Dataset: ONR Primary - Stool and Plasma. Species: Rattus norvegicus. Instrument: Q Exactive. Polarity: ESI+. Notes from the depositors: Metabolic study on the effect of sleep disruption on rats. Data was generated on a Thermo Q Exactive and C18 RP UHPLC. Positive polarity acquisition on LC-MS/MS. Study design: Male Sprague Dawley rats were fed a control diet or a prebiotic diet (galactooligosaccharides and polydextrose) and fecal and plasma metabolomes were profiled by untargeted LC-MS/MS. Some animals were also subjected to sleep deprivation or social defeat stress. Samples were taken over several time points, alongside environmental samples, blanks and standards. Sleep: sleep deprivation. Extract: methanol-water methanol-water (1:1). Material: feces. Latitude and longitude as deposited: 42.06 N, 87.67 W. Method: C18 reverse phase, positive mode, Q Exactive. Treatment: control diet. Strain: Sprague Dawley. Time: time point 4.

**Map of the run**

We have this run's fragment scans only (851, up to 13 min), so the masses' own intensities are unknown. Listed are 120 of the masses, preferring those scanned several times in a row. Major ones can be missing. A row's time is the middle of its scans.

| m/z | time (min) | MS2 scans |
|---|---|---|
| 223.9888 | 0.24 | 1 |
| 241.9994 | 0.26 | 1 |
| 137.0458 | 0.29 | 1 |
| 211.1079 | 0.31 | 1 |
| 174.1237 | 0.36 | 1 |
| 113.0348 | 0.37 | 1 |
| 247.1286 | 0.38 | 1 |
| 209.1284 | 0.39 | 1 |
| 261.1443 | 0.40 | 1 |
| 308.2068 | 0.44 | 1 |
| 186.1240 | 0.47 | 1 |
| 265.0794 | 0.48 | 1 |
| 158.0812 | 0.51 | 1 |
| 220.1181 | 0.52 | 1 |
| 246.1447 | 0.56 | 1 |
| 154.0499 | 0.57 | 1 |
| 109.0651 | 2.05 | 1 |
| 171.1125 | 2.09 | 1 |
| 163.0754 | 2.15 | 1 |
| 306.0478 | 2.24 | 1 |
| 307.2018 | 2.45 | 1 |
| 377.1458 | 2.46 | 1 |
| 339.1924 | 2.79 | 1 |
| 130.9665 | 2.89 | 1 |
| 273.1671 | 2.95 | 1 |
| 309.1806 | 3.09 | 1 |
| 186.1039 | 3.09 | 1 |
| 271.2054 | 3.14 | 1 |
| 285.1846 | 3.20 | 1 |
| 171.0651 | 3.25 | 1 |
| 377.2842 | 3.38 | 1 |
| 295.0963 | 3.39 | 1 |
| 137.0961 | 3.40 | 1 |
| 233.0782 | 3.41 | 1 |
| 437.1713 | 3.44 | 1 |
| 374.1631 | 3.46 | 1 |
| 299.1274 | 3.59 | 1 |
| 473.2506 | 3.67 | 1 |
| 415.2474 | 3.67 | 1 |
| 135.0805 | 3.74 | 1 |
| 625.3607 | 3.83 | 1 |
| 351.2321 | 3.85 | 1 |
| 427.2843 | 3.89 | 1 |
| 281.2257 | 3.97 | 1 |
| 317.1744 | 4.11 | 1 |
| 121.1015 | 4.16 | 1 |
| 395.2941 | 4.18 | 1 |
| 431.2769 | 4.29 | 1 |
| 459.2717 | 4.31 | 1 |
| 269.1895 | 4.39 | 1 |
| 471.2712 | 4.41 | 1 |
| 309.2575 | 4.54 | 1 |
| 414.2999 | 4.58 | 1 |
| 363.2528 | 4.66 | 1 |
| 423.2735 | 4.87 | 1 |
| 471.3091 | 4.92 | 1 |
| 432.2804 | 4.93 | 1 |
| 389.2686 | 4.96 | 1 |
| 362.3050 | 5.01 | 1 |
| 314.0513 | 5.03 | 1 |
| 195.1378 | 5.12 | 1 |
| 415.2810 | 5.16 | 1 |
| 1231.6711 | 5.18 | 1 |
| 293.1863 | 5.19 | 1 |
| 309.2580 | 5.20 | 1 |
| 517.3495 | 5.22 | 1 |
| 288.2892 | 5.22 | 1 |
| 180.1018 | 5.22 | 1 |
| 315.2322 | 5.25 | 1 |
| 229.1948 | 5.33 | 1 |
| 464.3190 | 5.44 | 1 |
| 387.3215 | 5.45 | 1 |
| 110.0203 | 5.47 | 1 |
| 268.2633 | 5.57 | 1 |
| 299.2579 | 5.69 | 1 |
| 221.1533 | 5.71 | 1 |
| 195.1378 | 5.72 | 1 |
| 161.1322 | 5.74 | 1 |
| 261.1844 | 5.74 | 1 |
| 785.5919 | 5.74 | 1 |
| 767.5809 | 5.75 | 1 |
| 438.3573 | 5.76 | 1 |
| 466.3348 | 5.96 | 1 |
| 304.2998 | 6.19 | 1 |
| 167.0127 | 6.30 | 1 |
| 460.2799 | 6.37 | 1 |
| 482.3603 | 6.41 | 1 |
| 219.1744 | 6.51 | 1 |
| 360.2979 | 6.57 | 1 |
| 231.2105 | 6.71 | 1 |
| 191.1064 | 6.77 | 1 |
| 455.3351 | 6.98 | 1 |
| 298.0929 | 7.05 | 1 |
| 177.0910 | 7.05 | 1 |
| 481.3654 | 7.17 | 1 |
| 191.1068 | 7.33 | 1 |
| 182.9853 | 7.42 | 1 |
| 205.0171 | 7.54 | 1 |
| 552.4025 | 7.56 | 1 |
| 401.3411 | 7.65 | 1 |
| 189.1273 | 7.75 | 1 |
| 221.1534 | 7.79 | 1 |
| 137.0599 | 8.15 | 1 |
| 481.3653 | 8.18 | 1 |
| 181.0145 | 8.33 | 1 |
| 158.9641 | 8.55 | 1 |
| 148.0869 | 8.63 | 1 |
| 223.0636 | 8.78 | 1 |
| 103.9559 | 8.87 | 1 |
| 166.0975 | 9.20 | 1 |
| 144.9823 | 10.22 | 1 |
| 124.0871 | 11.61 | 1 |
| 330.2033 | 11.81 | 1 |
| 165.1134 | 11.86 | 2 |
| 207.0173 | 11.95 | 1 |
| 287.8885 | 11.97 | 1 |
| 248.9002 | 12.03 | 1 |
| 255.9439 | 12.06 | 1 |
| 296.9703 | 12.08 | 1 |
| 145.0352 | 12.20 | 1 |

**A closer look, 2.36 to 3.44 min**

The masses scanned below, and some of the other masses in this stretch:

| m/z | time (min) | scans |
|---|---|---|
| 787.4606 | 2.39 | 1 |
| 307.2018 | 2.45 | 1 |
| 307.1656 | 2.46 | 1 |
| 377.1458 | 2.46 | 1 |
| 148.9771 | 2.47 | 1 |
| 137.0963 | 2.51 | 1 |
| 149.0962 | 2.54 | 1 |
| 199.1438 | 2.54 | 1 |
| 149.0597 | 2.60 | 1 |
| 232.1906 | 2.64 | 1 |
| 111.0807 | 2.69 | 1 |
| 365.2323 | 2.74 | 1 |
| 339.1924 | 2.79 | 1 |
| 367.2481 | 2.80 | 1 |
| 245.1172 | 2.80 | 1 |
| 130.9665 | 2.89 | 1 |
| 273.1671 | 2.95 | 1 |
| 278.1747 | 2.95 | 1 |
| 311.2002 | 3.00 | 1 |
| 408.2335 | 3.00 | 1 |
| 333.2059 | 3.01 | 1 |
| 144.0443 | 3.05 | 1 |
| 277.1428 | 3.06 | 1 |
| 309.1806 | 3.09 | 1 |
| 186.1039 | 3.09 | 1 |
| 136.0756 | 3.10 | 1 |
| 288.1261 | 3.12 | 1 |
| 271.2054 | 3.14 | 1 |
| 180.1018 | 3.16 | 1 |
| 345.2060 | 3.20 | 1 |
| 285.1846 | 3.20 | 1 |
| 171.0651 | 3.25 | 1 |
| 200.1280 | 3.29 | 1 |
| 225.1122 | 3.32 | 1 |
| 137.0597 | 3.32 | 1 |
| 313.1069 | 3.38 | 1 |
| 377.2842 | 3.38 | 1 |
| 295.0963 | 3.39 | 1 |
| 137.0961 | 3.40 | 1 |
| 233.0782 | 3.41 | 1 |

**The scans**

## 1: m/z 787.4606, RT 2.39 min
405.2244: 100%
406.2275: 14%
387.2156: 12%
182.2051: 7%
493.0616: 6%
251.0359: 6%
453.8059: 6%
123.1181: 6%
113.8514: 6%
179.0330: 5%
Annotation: Likely formula C20H31N3O5 ([2M+H]+, ion C40H63N6O10+). Another ion of the same compound would help confirm this. Estimated probability 0.76.
Annotated peaks:
- 123.1181 C9H15+
- 387.2156 C19H27N6O3+

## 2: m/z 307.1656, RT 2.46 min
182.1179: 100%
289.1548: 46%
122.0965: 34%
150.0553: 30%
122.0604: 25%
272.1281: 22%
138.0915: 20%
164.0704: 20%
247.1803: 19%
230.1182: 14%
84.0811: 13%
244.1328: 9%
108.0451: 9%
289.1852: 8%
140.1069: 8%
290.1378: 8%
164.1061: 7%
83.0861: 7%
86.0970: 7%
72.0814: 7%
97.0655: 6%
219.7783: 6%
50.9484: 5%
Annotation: Best ion formula, uncertain: C16H23N2O4+. The call may need more than this one scan. Estimated probability 0.67.
Annotated peaks:
- 72.0814 C4H10N+
- 83.0861 C6H11+
- 84.0811 C5H10N+
- 86.0970 C5H12N+
- 97.0655 C6H9O+
- 108.0451 C6H6NO+
- 122.0604 C7H8NO+
- 122.0965 C8H12N+
- 138.0915 C8H12NO+
- 140.1069 C8H14NO+
- 150.0553 C8H8NO2+
- 164.0704 C9H10NO2+
- 182.1179 C10H16NO2+
- 230.1182 C14H16NO2+ loss of C2H7NO2
- 244.1328 C15H18NO2+ loss of CH5NO2
- 272.1281 C16H18NO3+ loss of H2O + NH3
- 289.1548 C16H21N2O3+ loss of H2O

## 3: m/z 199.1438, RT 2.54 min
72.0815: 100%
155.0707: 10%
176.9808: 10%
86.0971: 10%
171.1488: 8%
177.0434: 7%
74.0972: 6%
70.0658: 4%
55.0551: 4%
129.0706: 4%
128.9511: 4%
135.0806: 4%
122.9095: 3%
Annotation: Ion formula C10H19N2O2+; adduct and structure open. Estimated probability 1.00.
Annotated peaks:
- 70.0658 C4H8N+
- 72.0815 C4H10N+
- 74.0972 C4H12N+
- 86.0971 C5H12N+
- 171.1488 C9H19N2O+ loss of CO
Ranked candidates:
- 0.18 3,6-Diisopropylpiperazine-2,5-dione, CC(C)C1NC(=O)C(C(C)C)NC1=O as [M+H]+
- 0.04 3-propan-2-yl-6-propylpiperazine-2,5-dione, CCCC1NC(=O)C(C(C)C)NC1=O as [M+H]+
- 0.04 Valylvaline, CC(C)C(N)C(=O)NC(C(=O)O)C(C)C as [M+H-H2O]+
- 0.74 not listed

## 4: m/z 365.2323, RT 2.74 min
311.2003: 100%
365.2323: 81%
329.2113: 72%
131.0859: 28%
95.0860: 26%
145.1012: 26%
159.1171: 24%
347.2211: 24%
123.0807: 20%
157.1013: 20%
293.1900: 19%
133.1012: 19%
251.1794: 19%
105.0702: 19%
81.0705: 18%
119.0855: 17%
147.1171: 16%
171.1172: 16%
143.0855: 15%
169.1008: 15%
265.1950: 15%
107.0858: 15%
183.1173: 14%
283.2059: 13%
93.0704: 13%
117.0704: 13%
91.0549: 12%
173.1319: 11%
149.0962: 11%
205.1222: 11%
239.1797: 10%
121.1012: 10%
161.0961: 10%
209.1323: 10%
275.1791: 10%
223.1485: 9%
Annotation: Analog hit: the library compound | CC(CCC(=O)O)C1CCC2C3C(=O)C(O)C4CC(O)CCC4(C)C3CCC12C | [M+H]+ | delta -42.0470 | -C3H6. 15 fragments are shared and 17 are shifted. That gives C21H32O5 ([M+H]+). The formula is firmer than the structure.
Annotated peaks:
- 81.0705 C6H9+
- 91.0549 C7H7+
- 93.0704 C7H9+
- 95.0860 C7H11+
- 105.0702 C8H9+
- 107.0858 C8H11+
- 117.0704 C9H9+
- 119.0855 C9H11+
- 121.1012 C9H13+
- 123.0807 C8H11O+
- 131.0859 C10H11+
- 133.1012 C10H13+
- 143.0855 C11H11+
- 145.1012 C11H13+
- 147.1171 C11H15+
- 157.1013 C12H13+
- 159.1171 C12H15+
- 169.1008 C13H13+
- 171.1172 C13H15+
- 173.1319 C13H17+
- 183.1173 C14H15+
- 239.1797 C18H23+
- 251.1794 C19H23+
- 265.1950 C20H25+
- 275.1791 C21H23+
- 283.2059 C20H27O+
- 293.1900 C21H25O+
- 311.2003 C21H27O2+ loss of 3 H2O
- 329.2113 C21H29O3+ loss of 2 H2O
- 365.2323 C21H33O5+ (precursor)

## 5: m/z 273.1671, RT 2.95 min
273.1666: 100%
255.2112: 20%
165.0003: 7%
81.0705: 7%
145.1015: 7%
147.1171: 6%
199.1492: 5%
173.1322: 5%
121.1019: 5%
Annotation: By mass alone: 147.1171 C11H15+, 145.1015 C11H13+, 121.1019 C9H13+, 81.0705 C6H9+.

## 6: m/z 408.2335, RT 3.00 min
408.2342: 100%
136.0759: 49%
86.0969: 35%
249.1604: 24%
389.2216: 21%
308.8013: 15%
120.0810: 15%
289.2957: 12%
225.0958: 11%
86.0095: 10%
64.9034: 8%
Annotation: By mass alone: 136.0759 C8H10NO+, 120.0810 C8H10N+, 86.0969 C5H12N+. Possible markers: 136.0759 (tyrosine immonium), 120.0810 (phenylalanine immonium), 86.0969 (leucine or isoleucine immonium).

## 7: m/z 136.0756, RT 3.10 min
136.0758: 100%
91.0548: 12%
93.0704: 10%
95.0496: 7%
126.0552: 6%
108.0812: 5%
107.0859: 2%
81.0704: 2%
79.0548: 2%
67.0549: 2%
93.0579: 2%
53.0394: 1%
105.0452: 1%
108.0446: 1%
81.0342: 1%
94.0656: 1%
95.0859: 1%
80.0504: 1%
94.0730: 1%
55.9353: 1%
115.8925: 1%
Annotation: Ion formula C8H10NO+; adduct and structure open. Estimated probability 1.00.
Annotated peaks:
- 53.0394 C4H5+ loss of C4H5NO
- 67.0549 C5H7+ loss of C3H3NO
- 79.0548 C6H7+ loss of C2H3NO
- 80.0504 C5H6N+ loss of C3H4O
- 81.0342 C5H5O+ loss of C3H5N
- 81.0704 C6H9+ loss of C2HNO
- 91.0548 C7H7+ loss of CH3NO
- 93.0704 C7H9+ loss of HNCO
- 94.0656 C6H8N+ loss of C2H2O
- 95.0496 C6H7O+ loss of C2H3N
- 108.0446 C6H6NO+ loss of C2H4
- 108.0812 C7H10N+ loss of CO
- 136.0758 C8H10NO+ (precursor)

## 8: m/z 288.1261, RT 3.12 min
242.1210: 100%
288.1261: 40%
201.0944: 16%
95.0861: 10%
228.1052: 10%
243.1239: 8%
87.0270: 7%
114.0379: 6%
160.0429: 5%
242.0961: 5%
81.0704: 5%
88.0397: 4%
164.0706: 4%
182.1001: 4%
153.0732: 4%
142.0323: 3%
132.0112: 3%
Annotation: Ion formula C13H22NO4S+; adduct and structure open. Estimated probability 0.91. Class: Carboxylic acids and derivatives.
Annotated peaks:
- 81.0704 C6H9+
- 87.0270 C4H7S+
- 88.0397 C3H6NO2+
- 95.0861 C7H11+
- 114.0379 C5H8NS+
- 160.0429 C6H10NO2S+
- 201.0944 C10H17O2S+ loss of C3H5NO2
- 228.1052 C11H18NO2S+ loss of C2H4O2
- 242.1210 C12H20NO2S+ loss of CH2O2
- 288.1261 C13H22NO4S+ (precursor)

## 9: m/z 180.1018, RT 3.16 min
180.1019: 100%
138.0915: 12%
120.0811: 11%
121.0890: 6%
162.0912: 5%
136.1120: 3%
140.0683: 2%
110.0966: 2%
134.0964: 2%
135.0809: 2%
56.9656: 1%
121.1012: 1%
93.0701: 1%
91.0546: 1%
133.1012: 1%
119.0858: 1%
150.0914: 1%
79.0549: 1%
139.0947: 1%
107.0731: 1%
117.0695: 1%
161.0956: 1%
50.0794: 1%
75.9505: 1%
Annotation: Ion formula C10H14NO2+; adduct and structure open. Estimated probability 0.99.
Annotated peaks:
- 79.0549 C6H7+
- 91.0546 C7H7+ loss of C3H7NO2
- 93.0701 C7H9+ loss of C3H5NO2
- 110.0966 C7H12N+ loss of C3H2O2
- 117.0695 C9H9+ loss of CH5NO2
- 119.0858 C9H11+ loss of CH3NO2
- 120.0811 C8H10N+ loss of C2H4O2
- 121.0890 C8H11N+•
- 121.1012 C9H13+ loss of CHNO2
- 134.0964 C9H12N+ loss of CH2O2
- 135.0809 C9H11O+ loss of CH3NO
- 136.1120 C9H14N+ loss of CO2
- 138.0915 C8H12NO+ loss of C2H2O
- 150.0914 C9H12NO+ loss of CH2O
- 162.0912 C10H12NO+ loss of H2O
- 180.1019 C10H14NO2+ (precursor)

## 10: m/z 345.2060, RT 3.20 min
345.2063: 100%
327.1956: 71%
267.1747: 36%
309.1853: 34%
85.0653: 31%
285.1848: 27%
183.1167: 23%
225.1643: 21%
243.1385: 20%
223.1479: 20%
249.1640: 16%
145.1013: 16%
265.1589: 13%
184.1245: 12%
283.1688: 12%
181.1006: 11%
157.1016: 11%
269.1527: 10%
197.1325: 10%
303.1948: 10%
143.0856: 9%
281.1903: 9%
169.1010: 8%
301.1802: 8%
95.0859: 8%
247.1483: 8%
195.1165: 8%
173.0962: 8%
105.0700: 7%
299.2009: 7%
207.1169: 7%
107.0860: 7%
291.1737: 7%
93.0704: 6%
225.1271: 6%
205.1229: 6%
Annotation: Ion formula C21H29O4+; adduct and structure open. Estimated probability 1.00.
Annotated peaks:
- 85.0653 C5H9O+
- 93.0704 C7H9+
- 95.0859 C7H11+
- 105.0700 C8H9+
- 107.0860 C8H11+
- 143.0856 C11H11+
- 145.1013 C11H13+
- 157.1016 C12H13+
- 169.1010 C13H13+
- 173.0962 C12H13O+
- 181.1006 C14H13+
- 183.1167 C14H15+
- 184.1245 C14H16+•
- 195.1165 C15H15+
- 197.1325 C15H17+
- 205.1229 C13H17O2+
- 223.1479 C17H19+
- 225.1271 C16H17O+
- 225.1643 C17H21+
- 243.1385 C16H19O2+
- 247.1483 C19H19+
- 249.1640 C19H21+
- 265.1589 C19H21O+
- 267.1747 C19H23O+ loss of C2H6O3
- 281.1903 C20H25O+ loss of CH2O2 + H2O
- 285.1848 C19H25O2+ loss of C2H4O2
- 299.2009 C20H27O2+ loss of CH2O2
- 301.1802 C19H25O3+ loss of C2H4O
- 309.1853 C21H25O2+ loss of 2 H2O
- 327.1956 C21H27O3+ loss of H2O
- 345.2063 C21H29O4+ (precursor)

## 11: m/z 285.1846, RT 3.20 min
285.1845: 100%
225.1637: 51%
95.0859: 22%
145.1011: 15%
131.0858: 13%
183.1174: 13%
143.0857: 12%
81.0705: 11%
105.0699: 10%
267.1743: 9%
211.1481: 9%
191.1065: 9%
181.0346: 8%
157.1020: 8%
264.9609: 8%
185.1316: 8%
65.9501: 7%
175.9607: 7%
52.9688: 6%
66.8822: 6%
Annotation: Ion formula C19H25O2+; adduct and structure open. Estimated probability 1.00.
Annotated peaks:
- 81.0705 C6H9+
- 95.0859 C7H11+
- 105.0699 C8H9+
- 131.0858 C10H11+
- 143.0857 C11H11+
- 145.1011 C11H13+
- 157.1020 C12H13+
- 183.1174 C14H15+
- 191.1065 C12H15O2+ loss of C7H10
- 211.1481 C16H19+ loss of C3H6O2
- 225.1637 C17H21+ loss of C2H4O2
- 267.1743 C19H23O+ loss of H2O
- 285.1845 C19H25O2+ (precursor)

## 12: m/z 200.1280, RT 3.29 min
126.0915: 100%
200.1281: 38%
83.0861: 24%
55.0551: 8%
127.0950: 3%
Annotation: Likely formula C10H17NO3 ([M+H]+, ion C10H18NO3+). Estimated probability 0.96.
Annotated peaks:
- 55.0551 C4H7+
- 83.0861 C6H11+
- 126.0915 C7H12NO+ loss of C3H6O2
- 200.1281 C10H18NO3+ (precursor)

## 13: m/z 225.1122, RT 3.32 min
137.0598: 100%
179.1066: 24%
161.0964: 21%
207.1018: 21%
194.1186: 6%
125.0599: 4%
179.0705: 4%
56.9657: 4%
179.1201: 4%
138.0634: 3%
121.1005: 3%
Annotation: Likely formula C12H16O4 ([M+H]+, ion C12H17O4+). Estimated probability 0.96.
Annotated peaks:
- 125.0599 C7H9O2+
- 137.0598 C8H9O2+ loss of C4H8O2
- 161.0964 C11H13O+ loss of CH2O2 + H2O
- 179.1066 C11H15O2+ loss of CH2O2
- 207.1018 C12H15O3+ loss of H2O

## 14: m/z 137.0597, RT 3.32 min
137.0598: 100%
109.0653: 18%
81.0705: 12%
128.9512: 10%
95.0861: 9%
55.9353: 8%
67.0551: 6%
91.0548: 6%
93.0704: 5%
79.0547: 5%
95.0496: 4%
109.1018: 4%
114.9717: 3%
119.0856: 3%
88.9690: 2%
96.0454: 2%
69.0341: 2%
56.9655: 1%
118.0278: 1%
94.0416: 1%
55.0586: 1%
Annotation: Ion formula C8H9O2+; adduct and structure open. Estimated probability 1.00.
Annotated peaks:
- 67.0551 C5H7+ loss of C3H2O2
- 69.0341 C4H5O+ loss of C4H4O
- 79.0547 C6H7+ loss of C2H2O2
- 81.0705 C6H9+ loss of C2O2
- 91.0548 C7H7+ loss of CH2O2
- 93.0704 C7H9+ loss of CO2
- 95.0496 C6H7O+ loss of C2H2O
- 109.0653 C7H9O+ loss of CO
- 137.0598 C8H9O2+ (precursor)

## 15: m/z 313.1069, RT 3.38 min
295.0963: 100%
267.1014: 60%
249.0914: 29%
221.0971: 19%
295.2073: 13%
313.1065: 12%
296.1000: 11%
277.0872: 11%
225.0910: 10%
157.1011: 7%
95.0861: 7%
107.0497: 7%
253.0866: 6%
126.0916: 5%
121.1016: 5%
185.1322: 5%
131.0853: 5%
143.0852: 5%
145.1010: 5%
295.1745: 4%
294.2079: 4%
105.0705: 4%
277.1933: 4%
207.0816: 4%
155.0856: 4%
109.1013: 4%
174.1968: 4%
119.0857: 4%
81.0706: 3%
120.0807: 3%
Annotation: Likely formula C18H16O5 ([M+H]+, ion C18H17O5+). Estimated probability 0.85.
Annotated peaks:
- 95.0861 C7H11+
- 105.0705 C8H9+
- 107.0497 C7H7O+
- 131.0853 C10H11+
- 143.0852 C11H11+
- 145.1010 C11H13+
- 157.1011 C12H13+
- 207.0816 C15H11O+
- 221.0971 C16H13O+ loss of C2H4O4
- 225.0910 C15H13O2+ loss of C3H4O3
- 249.0914 C17H13O2+ loss of CH2O2 + H2O
- 253.0866 C16H13O3+ loss of C2H4O2
- 267.1014 C17H15O3+ loss of CH2O2
- 277.0872 C18H13O3+ loss of 2 H2O
- 295.0963 C18H15O4+ loss of H2O
- 313.1065 C18H17O5+ (precursor)

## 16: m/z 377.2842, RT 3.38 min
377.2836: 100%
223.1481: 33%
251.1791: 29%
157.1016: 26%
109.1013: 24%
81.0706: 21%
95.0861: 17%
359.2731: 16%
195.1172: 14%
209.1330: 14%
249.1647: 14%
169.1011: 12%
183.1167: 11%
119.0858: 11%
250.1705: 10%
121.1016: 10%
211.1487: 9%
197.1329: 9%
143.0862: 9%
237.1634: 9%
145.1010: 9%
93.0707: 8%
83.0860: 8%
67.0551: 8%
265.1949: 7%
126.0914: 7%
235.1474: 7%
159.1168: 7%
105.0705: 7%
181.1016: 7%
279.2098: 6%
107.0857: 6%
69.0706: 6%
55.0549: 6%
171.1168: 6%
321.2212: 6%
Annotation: Ion formula C27H37O+; adduct and structure open. Estimated probability 0.92. Class: Steroids and steroid derivatives.
Annotated peaks:
- 55.0549 C4H7+
- 67.0551 C5H7+
- 69.0706 C5H9+
- 81.0706 C6H9+
- 83.0860 C6H11+
- 93.0707 C7H9+
- 95.0861 C7H11+
- 105.0705 C8H9+
- 107.0857 C8H11+
- 109.1013 C8H13+
- 119.0858 C9H11+
- 121.1016 C9H13+
- 143.0862 C11H11+
- 145.1010 C11H13+
- 157.1016 C12H13+
- 159.1168 C12H15+
- 169.1011 C13H13+
- 171.1168 C13H15+
- 181.1016 C14H13+
- 183.1167 C14H15+
- 195.1172 C15H15+
- 197.1329 C15H17+
- 209.1330 C16H17+
- 211.1487 C16H19+
- 223.1481 C17H19+
- 237.1634 C18H21+
- 249.1647 C19H21+
- 251.1791 C19H23+
- 265.1949 C20H25+
- 321.2212 C23H29O+ loss of C4H8
- 359.2731 C27H35+ loss of H2O
- 377.2836 C27H37O+ (precursor)

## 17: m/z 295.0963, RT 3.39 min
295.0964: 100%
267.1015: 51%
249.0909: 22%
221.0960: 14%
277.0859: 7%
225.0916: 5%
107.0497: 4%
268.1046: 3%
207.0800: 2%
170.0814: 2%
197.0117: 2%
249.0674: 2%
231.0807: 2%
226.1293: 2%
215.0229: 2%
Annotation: Elutes with scan 15, and the two masses fit one molecule, C18H16O5, as [M+H]+ there and [M+H-H2O]+ here. The ion is then C18H15O4+.
Annotated peaks:
- 107.0497 C7H7O+
- 207.0800 C15H11O+ loss of C3H4O3
- 221.0960 C16H13O+ loss of C2H2O3
- 225.0916 C15H13O2+ loss of C3H2O2
- 249.0909 C17H13O2+ loss of CH2O2
- 267.1015 C17H15O3+ loss of CO
- 277.0859 C18H13O3+ loss of H2O
- 295.0964 C18H15O4+ (precursor)

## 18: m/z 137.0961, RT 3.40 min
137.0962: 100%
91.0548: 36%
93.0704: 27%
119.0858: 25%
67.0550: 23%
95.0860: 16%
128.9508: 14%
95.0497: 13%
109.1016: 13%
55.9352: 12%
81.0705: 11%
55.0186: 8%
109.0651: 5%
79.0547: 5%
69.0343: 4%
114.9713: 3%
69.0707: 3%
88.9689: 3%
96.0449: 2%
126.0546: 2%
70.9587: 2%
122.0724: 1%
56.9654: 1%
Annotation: Ion formula C9H13O+; adduct and structure open. Estimated probability 1.00.
Annotated peaks:
- 55.0186 C3H3O+ loss of C6H10
- 67.0550 C5H7+ loss of C4H6O
- 69.0343 C4H5O+ loss of C5H8
- 69.0707 C5H9+ loss of C4H4O
- 79.0547 C6H7+ loss of C3H6O
- 81.0705 C6H9+ loss of C3H4O
- 91.0548 C7H7+ loss of C2H6O
- 93.0704 C7H9+ loss of C2H4O
- 95.0497 C6H7O+ loss of C3H6
- 95.0860 C7H11+ loss of C2H2O
- 109.0651 C7H9O+ loss of C2H4
- 109.1016 C8H13+ loss of CO
- 119.0858 C9H11+ loss of H2O
- 137.0962 C9H13O+ (precursor)

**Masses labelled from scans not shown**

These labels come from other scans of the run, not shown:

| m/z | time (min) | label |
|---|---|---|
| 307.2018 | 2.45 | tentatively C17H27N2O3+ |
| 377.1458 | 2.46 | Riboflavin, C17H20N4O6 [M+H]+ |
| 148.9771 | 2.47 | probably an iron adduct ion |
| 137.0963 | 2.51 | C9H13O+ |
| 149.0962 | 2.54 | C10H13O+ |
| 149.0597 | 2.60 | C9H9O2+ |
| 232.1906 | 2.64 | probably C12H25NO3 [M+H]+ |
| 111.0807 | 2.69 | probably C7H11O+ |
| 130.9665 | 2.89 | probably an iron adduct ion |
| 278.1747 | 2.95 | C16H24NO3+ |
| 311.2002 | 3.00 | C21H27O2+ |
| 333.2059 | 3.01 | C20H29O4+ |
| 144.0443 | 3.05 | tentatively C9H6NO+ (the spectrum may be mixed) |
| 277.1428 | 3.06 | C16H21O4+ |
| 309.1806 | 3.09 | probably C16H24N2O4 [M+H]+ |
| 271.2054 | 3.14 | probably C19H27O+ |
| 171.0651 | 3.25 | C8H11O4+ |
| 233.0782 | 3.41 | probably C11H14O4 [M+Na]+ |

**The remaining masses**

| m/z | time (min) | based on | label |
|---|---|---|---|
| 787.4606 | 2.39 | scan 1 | probably C20H31N3O5 [2M+H]+ |
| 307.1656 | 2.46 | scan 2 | tentatively C16H23N2O4+ |
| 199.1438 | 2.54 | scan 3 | C10H19N2O2+ |
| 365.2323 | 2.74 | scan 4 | probably C21H32O5 [M+H]+ |
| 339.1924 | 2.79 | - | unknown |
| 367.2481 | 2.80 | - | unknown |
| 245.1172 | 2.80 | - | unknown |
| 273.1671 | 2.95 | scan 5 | unknown |
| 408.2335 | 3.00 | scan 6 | unknown |
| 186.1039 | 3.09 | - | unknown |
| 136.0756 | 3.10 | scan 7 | C8H10NO+ |
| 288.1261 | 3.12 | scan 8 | C13H22NO4S+ |
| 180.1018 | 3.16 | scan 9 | C10H14NO2+ |
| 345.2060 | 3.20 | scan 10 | C21H29O4+ |
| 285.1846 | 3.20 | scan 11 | C19H25O2+ |
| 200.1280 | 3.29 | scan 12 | probably C10H17NO3 [M+H]+ |
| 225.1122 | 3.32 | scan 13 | probably C12H16O4 [M+H]+ |
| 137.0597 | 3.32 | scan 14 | C8H9O2+ |
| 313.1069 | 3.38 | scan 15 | probably C18H16O5 [M+H]+ |
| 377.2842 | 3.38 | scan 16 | C27H37O+ |
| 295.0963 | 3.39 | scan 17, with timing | probably [M+H-H2O]+ of the molecule that gives 313.1069 (C18H16O5) |
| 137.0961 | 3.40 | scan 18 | C9H13O+ |

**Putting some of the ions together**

- At 3.38 min, 2 masses probably come from one molecule, C18H16O5: 313.1069 [M+H]+ and 295.0963 [M+H-H2O]+.